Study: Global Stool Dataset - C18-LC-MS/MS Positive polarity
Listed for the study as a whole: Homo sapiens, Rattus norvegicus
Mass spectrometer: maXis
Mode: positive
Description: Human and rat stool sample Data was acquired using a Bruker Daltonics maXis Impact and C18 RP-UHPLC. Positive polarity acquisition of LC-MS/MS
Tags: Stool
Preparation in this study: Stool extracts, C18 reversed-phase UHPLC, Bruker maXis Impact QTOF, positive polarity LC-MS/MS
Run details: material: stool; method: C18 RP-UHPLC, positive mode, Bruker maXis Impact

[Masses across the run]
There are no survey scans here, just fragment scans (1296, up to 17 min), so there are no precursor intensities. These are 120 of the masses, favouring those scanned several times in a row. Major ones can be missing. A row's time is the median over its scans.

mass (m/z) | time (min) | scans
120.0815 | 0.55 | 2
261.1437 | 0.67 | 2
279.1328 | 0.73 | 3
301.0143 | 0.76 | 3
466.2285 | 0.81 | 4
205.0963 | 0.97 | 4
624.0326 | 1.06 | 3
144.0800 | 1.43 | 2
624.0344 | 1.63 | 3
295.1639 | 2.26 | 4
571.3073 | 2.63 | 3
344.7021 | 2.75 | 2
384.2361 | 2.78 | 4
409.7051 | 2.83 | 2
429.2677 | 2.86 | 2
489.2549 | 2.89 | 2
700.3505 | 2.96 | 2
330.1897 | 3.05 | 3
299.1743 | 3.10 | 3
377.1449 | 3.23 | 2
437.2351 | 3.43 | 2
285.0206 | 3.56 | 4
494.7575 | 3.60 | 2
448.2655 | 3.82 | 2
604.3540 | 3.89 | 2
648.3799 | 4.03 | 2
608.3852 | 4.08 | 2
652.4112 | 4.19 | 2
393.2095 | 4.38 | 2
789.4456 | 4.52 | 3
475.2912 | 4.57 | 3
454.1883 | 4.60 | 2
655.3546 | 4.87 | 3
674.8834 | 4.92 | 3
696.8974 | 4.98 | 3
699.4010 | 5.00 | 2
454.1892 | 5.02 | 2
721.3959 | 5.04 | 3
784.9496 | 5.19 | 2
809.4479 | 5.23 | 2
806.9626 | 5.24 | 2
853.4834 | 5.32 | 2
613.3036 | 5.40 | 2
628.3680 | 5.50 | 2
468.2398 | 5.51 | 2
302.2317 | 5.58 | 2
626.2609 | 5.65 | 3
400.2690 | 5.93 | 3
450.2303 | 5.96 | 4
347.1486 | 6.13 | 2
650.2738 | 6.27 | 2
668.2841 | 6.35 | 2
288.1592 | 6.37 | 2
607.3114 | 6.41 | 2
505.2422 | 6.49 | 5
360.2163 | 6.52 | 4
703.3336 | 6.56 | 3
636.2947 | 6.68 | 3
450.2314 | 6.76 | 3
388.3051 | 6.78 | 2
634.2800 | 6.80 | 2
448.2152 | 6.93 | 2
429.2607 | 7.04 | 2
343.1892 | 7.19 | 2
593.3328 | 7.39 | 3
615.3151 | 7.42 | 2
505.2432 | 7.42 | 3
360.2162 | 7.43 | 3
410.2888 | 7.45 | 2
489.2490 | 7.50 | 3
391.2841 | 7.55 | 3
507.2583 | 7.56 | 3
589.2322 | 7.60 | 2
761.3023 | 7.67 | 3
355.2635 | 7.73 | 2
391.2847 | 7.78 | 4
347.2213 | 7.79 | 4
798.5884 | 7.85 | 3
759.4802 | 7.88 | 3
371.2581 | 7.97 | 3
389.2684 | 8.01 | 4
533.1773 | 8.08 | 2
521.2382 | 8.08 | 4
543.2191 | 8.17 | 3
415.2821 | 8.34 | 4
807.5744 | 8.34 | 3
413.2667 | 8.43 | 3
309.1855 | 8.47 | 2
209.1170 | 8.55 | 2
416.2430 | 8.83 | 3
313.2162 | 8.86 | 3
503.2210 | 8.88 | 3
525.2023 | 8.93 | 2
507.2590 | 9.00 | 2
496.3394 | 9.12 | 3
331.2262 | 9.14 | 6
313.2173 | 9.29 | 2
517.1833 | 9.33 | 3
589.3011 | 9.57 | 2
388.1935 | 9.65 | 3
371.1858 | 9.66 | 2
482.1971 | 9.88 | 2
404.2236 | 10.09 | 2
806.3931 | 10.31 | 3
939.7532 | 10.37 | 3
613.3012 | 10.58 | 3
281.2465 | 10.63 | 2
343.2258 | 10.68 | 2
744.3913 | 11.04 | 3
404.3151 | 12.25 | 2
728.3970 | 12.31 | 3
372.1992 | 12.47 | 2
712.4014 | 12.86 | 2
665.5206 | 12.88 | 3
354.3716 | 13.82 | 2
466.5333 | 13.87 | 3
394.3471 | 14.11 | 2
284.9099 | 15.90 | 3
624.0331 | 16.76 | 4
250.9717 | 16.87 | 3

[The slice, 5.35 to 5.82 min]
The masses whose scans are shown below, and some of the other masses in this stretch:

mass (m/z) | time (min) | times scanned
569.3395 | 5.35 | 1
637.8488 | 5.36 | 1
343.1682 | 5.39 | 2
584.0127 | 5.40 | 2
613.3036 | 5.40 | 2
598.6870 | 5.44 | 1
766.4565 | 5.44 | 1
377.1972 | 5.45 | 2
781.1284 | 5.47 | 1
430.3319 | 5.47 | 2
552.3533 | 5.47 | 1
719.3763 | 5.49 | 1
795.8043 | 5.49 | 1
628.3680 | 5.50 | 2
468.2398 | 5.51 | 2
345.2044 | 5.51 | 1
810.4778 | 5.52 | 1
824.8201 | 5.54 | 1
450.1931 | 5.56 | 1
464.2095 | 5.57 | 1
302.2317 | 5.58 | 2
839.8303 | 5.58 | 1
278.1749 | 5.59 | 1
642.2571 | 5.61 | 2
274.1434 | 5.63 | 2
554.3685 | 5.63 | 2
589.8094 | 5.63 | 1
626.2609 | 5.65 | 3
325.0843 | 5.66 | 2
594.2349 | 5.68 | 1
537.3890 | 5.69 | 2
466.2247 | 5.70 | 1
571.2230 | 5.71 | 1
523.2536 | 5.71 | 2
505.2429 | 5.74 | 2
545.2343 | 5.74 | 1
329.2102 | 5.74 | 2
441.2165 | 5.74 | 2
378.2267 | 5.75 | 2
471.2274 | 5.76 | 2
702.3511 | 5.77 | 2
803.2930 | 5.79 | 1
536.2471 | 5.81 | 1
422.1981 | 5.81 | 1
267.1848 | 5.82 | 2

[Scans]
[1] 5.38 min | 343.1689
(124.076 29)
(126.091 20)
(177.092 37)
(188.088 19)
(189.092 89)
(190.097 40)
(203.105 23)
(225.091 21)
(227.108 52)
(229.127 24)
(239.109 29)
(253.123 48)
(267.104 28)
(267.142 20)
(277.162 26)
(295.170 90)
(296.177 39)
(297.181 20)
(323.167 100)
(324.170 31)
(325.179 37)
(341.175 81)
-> Low-mass fragments fit 124.076 C7H10NO+. No confident formula. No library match.

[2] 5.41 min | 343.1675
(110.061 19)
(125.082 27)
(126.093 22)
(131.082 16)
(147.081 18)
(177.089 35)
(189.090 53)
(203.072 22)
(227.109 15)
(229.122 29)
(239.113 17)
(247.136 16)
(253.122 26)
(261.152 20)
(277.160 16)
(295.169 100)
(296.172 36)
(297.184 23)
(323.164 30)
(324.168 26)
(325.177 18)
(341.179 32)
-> Tentative composition C24H23O2+. Possibly formed in the source. Much of the strong signal is not assigned to this ion.

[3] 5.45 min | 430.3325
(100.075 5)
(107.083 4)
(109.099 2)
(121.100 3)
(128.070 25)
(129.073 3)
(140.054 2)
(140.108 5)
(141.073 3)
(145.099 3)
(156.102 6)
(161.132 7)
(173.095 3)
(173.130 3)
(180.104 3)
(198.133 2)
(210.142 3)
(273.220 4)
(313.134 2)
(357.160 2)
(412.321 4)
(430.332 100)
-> Tentative composition C27H44NO3+. Estimated probability 0.86.
Fragment ions: 430.332 C27H44NO3+ (precursor); 412.321 C27H42NO2+ (H2O lost); 273.220 C19H29O+; 173.095 C12H13O+; 161.132 C12H17+; 156.102 C8H14NO2+; 128.070 C6H10NO2+; 121.100 C9H13+; 100.075 C5H10NO+

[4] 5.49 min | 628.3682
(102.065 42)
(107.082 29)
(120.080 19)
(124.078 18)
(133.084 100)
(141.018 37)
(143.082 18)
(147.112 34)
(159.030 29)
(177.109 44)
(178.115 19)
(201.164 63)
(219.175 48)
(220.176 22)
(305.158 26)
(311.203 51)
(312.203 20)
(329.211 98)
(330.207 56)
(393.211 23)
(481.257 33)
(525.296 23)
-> Low-mass fragments fit 147.112 C6H15N2O2+, 120.080 C8H10N+, 102.065 C3H8N3O+. No confident formula. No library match.

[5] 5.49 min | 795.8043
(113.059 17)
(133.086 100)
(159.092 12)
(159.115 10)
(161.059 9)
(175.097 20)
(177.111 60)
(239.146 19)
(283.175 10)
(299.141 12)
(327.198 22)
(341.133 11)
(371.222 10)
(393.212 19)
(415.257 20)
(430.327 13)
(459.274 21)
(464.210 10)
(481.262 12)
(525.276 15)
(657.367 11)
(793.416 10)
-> No confident formula. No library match.

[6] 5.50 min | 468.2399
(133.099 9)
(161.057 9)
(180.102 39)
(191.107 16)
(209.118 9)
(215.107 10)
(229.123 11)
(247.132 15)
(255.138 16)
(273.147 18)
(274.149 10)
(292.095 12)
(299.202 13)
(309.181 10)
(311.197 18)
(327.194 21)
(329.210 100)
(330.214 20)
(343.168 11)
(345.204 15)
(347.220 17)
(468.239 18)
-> No confident formula. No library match.

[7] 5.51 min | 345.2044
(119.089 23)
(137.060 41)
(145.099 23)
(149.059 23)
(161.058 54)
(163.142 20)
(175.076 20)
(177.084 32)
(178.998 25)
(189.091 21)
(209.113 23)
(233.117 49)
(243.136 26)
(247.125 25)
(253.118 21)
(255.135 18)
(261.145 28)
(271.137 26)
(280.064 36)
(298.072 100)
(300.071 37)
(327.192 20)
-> Tentative composition C21H29O4+. The call may need more than this one scan. Much of the strong signal is not assigned to this ion.

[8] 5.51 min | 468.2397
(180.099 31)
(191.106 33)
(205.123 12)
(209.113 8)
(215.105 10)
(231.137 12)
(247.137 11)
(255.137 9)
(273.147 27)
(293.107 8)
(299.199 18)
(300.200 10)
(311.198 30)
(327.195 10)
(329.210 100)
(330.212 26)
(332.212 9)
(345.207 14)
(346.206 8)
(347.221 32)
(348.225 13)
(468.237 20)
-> No confident formula. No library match.

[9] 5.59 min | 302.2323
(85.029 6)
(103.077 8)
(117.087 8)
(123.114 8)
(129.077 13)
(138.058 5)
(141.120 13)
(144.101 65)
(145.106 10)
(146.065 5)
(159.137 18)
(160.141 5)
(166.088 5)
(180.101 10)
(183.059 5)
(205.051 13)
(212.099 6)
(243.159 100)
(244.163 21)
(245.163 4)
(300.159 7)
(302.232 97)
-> A weak lead: CAR 9:0, C16H31NO4, [M+H]+. This scan alone may not settle the call. Estimated probability 0.63.
Fragment ions: 302.232 C16H32NO4+ (precursor); 243.159 C13H23O4+ (C3H9N lost); 159.137 C9H19O2+; 144.101 C7H14NO2+

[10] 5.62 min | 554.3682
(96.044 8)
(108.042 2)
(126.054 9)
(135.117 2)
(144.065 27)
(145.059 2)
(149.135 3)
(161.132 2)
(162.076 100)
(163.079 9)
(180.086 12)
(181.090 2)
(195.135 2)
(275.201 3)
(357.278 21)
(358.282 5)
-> Ion C30H52NO8+, likely [M+H]+ of C30H51NO8; structure open. Estimated probability 0.93. Likely class: Steroids and steroid derivatives.
Candidates for C30H51NO8 [M+H]+, with the chance of each: CC(CCC(=O)O)C1CCC2C3C(OC4OC(CO)C(O)C(O)C4N)CC4CC(O)CCC4(C)C3CCC12C (in silico) 0.17; CC(CCC(=O)O)C1CCC2C3C(O)CC4CC(OC5OC(CO)C(O)C(O)C5N)CCC4(C)C3CCC12C (in silico) 0.03; not listed 0.80
Fragment ions: 357.278 C24H37O2+; 180.086 C6H14NO5+; 162.076 C6H12NO4+; 144.065 C6H10NO3+; 126.054 C6H8NO2+; 96.044 C5H6NO+

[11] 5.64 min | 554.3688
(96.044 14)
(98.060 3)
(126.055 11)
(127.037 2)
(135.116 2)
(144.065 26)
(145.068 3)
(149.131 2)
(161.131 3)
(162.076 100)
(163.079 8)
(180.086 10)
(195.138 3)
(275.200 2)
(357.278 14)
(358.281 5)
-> Ion C30H52NO8+, likely [M+H]+ of C30H51NO8; structure open. Estimated probability 0.94. Likely class: Steroids and steroid derivatives.
Candidates for C30H51NO8 [M+H]+, with the chance of each: CC(CCC(=O)O)C1CCC2C3C(OC4OC(CO)C(O)C(O)C4N)CC4CC(O)CCC4(C)C3CCC12C (in silico) 0.17; CC(CCC(=O)O)C1CCC2C3C(O)CC4CC(OC5OC(CO)C(O)C(O)C5N)CCC4(C)C3CCC12C (in silico) 0.03; not listed 0.80
Fragment ions: 357.278 C24H37O2+; 180.086 C6H14NO5+; 162.076 C6H12NO4+; 144.065 C6H10NO3+; 126.055 C6H8NO2+; 96.044 C5H6NO+

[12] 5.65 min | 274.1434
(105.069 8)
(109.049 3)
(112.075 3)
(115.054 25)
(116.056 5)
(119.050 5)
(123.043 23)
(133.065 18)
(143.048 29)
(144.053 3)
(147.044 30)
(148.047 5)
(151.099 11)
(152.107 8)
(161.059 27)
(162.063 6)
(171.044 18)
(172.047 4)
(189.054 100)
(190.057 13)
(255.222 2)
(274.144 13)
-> [M+H]+ of C16H19NO3; best candidate, uncertain: O=C(C=CC=Cc1ccc(O)c(O)c1)N1CCCCC1. Estimated probability 0.65.
Candidates for C16H19NO3 [M+H]+, with the chance of each: O=C(C=CC=Cc1ccc(O)c(O)c1)N1CCCCC1 0.65; O=C(C=CC=Cc1cccc(O)c1O)N1CCCCC1 (in silico) 0.03; not listed 0.32
Fragment ions: 274.144 C16H20NO3+ (precursor); 189.054 C11H9O3+ (C5H11N lost); 171.044 C11H7O2+; 161.059 C10H9O2+; 152.107 C9H14NO+; 151.099 C9H13NO+•; 147.044 C9H7O2+; 143.048 C10H7O+; 133.065 C9H9O+; 123.043 C7H7O2+; 115.054 C9H7+; 105.069 C8H9+

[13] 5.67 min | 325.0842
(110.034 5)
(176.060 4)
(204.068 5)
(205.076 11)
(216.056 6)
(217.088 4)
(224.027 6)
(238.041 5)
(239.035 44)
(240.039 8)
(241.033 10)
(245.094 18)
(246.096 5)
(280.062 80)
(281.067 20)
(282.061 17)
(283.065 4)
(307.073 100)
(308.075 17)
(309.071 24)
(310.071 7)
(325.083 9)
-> [M+H]+ of C17H13ClN4O; a weak lead is 4-Hydroxyalprazolam, Cc1nnc2n1-c1ccc(Cl)cc1C(c1ccccc1)=NC2O or something close to it. Estimated probability 0.50.
Candidates for C17H13ClN4O [M+H]+, with the chance of each: 4-Hydroxyalprazolam, Cc1nnc2n1-c1ccc(Cl)cc1C(c1ccccc1)=NC2O 0.28; alpha-Hydroxyalprazolam, OCc1nnc2n1-c1ccc(Cl)cc1C(c1ccccc1)=NC2 0.04; Cc1nnc2n1-c1ccccc1C(c1ccccc1Cl)=NC2O (in silico) 0.04; not listed 0.64
Fragment ions: 325.083 C17H14ClN4O+ (precursor); 307.073 C17H12ClN4+ (H2O lost); 280.062 C16H11ClN3+ (CH3NO lost); 245.094 C16H11N3+•; 239.035 C14H8ClN2+ (C3H6N2O lost); 238.041 C15H9ClN+ (C2H5N3O lost); 205.076 C14H9N2+; 110.034 C4H4N3O+

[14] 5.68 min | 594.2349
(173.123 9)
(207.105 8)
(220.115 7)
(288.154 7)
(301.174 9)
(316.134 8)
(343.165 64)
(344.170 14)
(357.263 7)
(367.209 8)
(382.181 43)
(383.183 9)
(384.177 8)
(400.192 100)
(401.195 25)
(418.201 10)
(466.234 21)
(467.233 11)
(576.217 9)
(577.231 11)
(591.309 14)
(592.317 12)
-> Losses from the precursor: C6H8O6 to 418.201. No confident formula. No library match.

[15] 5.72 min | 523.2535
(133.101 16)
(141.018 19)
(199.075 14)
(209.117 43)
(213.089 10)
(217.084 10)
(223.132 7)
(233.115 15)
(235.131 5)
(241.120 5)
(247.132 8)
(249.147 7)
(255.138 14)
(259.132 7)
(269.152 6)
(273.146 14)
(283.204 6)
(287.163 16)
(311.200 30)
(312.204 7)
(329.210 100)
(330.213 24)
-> Tentative composition C27H39O10+. Estimated probability 0.85.
Fragment ions: 329.210 C21H29O3+; 311.200 C21H27O2+; 287.163 C18H23O3+; 283.204 C20H27O+; 273.146 C17H21O3+; 269.152 C18H21O2+; 259.132 C16H19O3+; 255.138 C17H19O2+; 249.147 C15H21O3+; 247.132 C15H19O3+; 241.120 C16H17O2+; 235.131 C14H19O3+; 233.115 C14H17O3+; 223.132 C13H19O3+; 217.084 C13H13O3+; 213.089 C14H13O2+; 209.117 C12H17O3+; 199.075 C13H11O2+; 141.018 C6H5O4+; 133.101 C10H13+

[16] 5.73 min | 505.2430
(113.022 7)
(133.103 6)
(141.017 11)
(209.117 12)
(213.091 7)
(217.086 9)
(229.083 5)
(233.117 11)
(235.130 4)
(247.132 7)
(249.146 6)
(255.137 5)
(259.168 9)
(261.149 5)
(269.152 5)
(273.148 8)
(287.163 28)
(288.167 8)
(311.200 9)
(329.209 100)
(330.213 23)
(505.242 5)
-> Tentative composition C27H37O9+. Estimated probability 0.71.
Fragment ions: 505.242 C27H37O9+ (precursor); 329.209 C21H29O3+; 311.200 C21H27O2+; 287.163 C18H23O3+; 273.148 C17H21O3+; 269.152 C18H21O2+; 261.149 C16H21O3+; 259.168 C17H23O2+; 255.137 C17H19O2+; 249.146 C15H21O3+; 247.132 C15H19O3+; 233.117 C14H17O3+; 217.086 C13H13O3+; 213.091 C14H13O2+; 209.117 C12H17O3+; 141.017 C6H5O4+

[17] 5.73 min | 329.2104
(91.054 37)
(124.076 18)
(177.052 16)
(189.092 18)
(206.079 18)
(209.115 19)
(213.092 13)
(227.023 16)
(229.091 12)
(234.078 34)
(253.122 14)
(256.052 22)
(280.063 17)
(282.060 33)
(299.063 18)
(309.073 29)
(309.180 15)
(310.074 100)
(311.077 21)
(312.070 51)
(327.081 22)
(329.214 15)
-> Low-mass fragments fit 124.076 C7H10NO+, 91.054 C7H7+. No confident formula. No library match.

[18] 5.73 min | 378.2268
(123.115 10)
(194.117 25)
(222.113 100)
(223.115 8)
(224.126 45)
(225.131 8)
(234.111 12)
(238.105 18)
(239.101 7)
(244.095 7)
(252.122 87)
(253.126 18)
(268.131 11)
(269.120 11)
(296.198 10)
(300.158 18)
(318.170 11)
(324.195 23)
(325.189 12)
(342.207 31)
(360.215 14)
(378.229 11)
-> Tentative composition C21H32NO5+. Estimated probability 0.57.
Fragment ions: 378.229 C21H32NO5+ (precursor); 360.215 C21H30NO4+ (H2O lost); 342.207 C21H28NO3+ (2 H2O lost); 325.189 C17H27NO5+•; 324.195 C21H26NO2+ (3 H2O lost); 318.170 C18H24NO4+ (C3H8O lost); 300.158 C18H22NO3+; 296.198 C20H26NO+; 268.131 C14H20O5+•; 252.122 C13H18NO4+; 238.105 C12H16NO4+; 234.111 C13H16NO3+; 222.113 C12H16NO3+; 194.117 C11H16NO2+

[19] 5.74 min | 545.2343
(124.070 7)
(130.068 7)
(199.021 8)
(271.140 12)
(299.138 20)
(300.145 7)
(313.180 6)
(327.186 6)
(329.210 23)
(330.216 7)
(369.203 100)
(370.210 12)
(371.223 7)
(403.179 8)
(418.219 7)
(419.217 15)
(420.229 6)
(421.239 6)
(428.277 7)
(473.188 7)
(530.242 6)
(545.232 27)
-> Tentative composition C27H38NaO10+. Estimated probability 0.84.
Fragment ions: 545.232 C27H38NaO10+ (precursor); 419.217 C25H32NaO4+; 370.210 C21H31NaO4+•; 369.203 C21H30NaO4+; 329.210 C21H29O3+; 313.180 C20H25O3+; 199.021 C6H8NaO6+

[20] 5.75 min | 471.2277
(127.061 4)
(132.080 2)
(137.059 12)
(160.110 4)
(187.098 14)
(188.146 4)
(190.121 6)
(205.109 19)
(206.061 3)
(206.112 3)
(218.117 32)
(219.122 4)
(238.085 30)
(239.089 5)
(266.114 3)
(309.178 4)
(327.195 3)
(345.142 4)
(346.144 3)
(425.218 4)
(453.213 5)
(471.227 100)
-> Tentative composition C29H31N2O4+. Estimated probability 0.63.
Fragment ions: 471.227 C29H31N2O4+ (precursor); 453.213 C29H29N2O3+ (H2O lost); 425.218 C28H29N2O2+ (CH2O2 lost); 346.144 C22H20NO3+; 327.195 C21H27O3+; 238.085 C15H12NO2+; 218.117 C13H16NO2+; 206.061 C14H8NO+; 205.109 C12H15NO2+•; 190.121 C12H16NO+; 187.098 C12H13NO+•; 137.059 C8H9O2+; 132.080 C9H10N+

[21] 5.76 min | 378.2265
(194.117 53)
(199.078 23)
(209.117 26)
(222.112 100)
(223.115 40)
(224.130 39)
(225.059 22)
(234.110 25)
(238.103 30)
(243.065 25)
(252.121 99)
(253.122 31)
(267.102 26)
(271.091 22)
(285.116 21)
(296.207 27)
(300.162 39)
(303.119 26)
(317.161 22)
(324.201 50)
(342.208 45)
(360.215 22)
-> Tentative composition C21H32NO5+. Much of the strong signal is not assigned to this ion.

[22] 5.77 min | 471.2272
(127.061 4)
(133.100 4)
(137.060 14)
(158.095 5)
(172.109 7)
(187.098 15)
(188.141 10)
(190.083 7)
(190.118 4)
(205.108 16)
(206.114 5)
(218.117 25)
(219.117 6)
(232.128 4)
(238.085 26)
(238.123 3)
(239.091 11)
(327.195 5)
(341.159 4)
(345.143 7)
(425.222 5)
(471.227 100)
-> Tentative composition C29H31N2O4+. Estimated probability 0.63.
Fragment ions: 471.227 C29H31N2O4+ (precursor); 425.222 C28H29N2O2+ (CH2O2 lost); 341.159 C20H23NO4+•; 327.195 C21H27O3+; 238.085 C15H12NO2+; 219.117 C17H15+; 218.117 C13H16NO2+; 205.108 C12H15NO2+•; 187.098 C12H13NO+•; 158.095 C11H12N+; 137.060 C8H9O2+; 133.100 C10H13+

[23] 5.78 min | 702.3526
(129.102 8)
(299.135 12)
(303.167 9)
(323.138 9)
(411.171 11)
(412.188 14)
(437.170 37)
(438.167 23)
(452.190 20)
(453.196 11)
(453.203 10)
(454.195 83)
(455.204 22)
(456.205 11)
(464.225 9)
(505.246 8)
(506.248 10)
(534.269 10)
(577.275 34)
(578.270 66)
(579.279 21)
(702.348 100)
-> Low-mass fragments fit 129.102 C6H13N2O+. No confident formula. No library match.

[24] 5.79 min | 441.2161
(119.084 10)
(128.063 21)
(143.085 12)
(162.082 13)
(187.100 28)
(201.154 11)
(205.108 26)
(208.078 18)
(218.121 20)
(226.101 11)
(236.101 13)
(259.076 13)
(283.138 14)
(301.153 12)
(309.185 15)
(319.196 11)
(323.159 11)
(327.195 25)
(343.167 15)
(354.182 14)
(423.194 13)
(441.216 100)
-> Tentative composition C28H29N2O3+. This scan alone may not settle the call.

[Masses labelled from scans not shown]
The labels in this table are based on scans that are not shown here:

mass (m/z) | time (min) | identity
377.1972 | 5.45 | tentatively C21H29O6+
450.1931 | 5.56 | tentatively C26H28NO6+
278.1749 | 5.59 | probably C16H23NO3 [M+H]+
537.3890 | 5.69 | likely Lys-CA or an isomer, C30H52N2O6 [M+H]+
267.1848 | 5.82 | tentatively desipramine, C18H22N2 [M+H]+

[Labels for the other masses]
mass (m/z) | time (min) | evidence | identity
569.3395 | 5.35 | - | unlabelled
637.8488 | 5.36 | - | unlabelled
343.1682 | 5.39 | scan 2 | tentatively C24H23O2+ (the spectrum may be mixed)
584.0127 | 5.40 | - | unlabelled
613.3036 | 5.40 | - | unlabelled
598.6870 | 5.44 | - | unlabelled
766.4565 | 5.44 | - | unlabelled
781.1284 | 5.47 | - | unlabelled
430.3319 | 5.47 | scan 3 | tentatively C27H44NO3+
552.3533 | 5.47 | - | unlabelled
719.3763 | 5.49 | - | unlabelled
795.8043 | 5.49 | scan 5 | unlabelled
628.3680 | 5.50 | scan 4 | unlabelled
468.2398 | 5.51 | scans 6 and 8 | unlabelled
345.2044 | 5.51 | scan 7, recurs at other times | tentatively C21H29O4+ (the spectrum may be mixed) (perhaps background, or a peak's tail)
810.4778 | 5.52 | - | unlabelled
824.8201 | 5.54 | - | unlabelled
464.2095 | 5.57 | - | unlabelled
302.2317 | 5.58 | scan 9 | tentatively CAR 9:0, C16H31NO4 [M+H]+
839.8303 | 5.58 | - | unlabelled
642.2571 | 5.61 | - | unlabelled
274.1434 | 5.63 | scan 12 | tentatively O=C(C=CC=Cc1ccc(O)c(O)c1)N1CCCCC1, C16H19NO3 [M+H]+
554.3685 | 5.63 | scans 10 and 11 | probably C30H51NO8 [M+H]+
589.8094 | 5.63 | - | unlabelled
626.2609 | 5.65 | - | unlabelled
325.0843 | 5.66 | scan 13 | tentatively 4-Hydroxyalprazolam or an isomer, C17H13ClN4O [M+H]+
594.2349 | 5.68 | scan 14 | unlabelled
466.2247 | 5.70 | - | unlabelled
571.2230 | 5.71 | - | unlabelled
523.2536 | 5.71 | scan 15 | tentatively C27H39O10+
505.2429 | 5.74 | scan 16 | tentatively C27H37O9+
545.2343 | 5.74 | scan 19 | tentatively C27H38NaO10+
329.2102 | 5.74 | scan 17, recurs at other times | unlabelled (perhaps background, or a peak's tail)
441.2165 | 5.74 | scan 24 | tentatively C28H29N2O3+
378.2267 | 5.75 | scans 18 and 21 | tentatively C21H32NO5+
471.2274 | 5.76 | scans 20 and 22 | tentatively C29H31N2O4+
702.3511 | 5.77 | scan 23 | unlabelled
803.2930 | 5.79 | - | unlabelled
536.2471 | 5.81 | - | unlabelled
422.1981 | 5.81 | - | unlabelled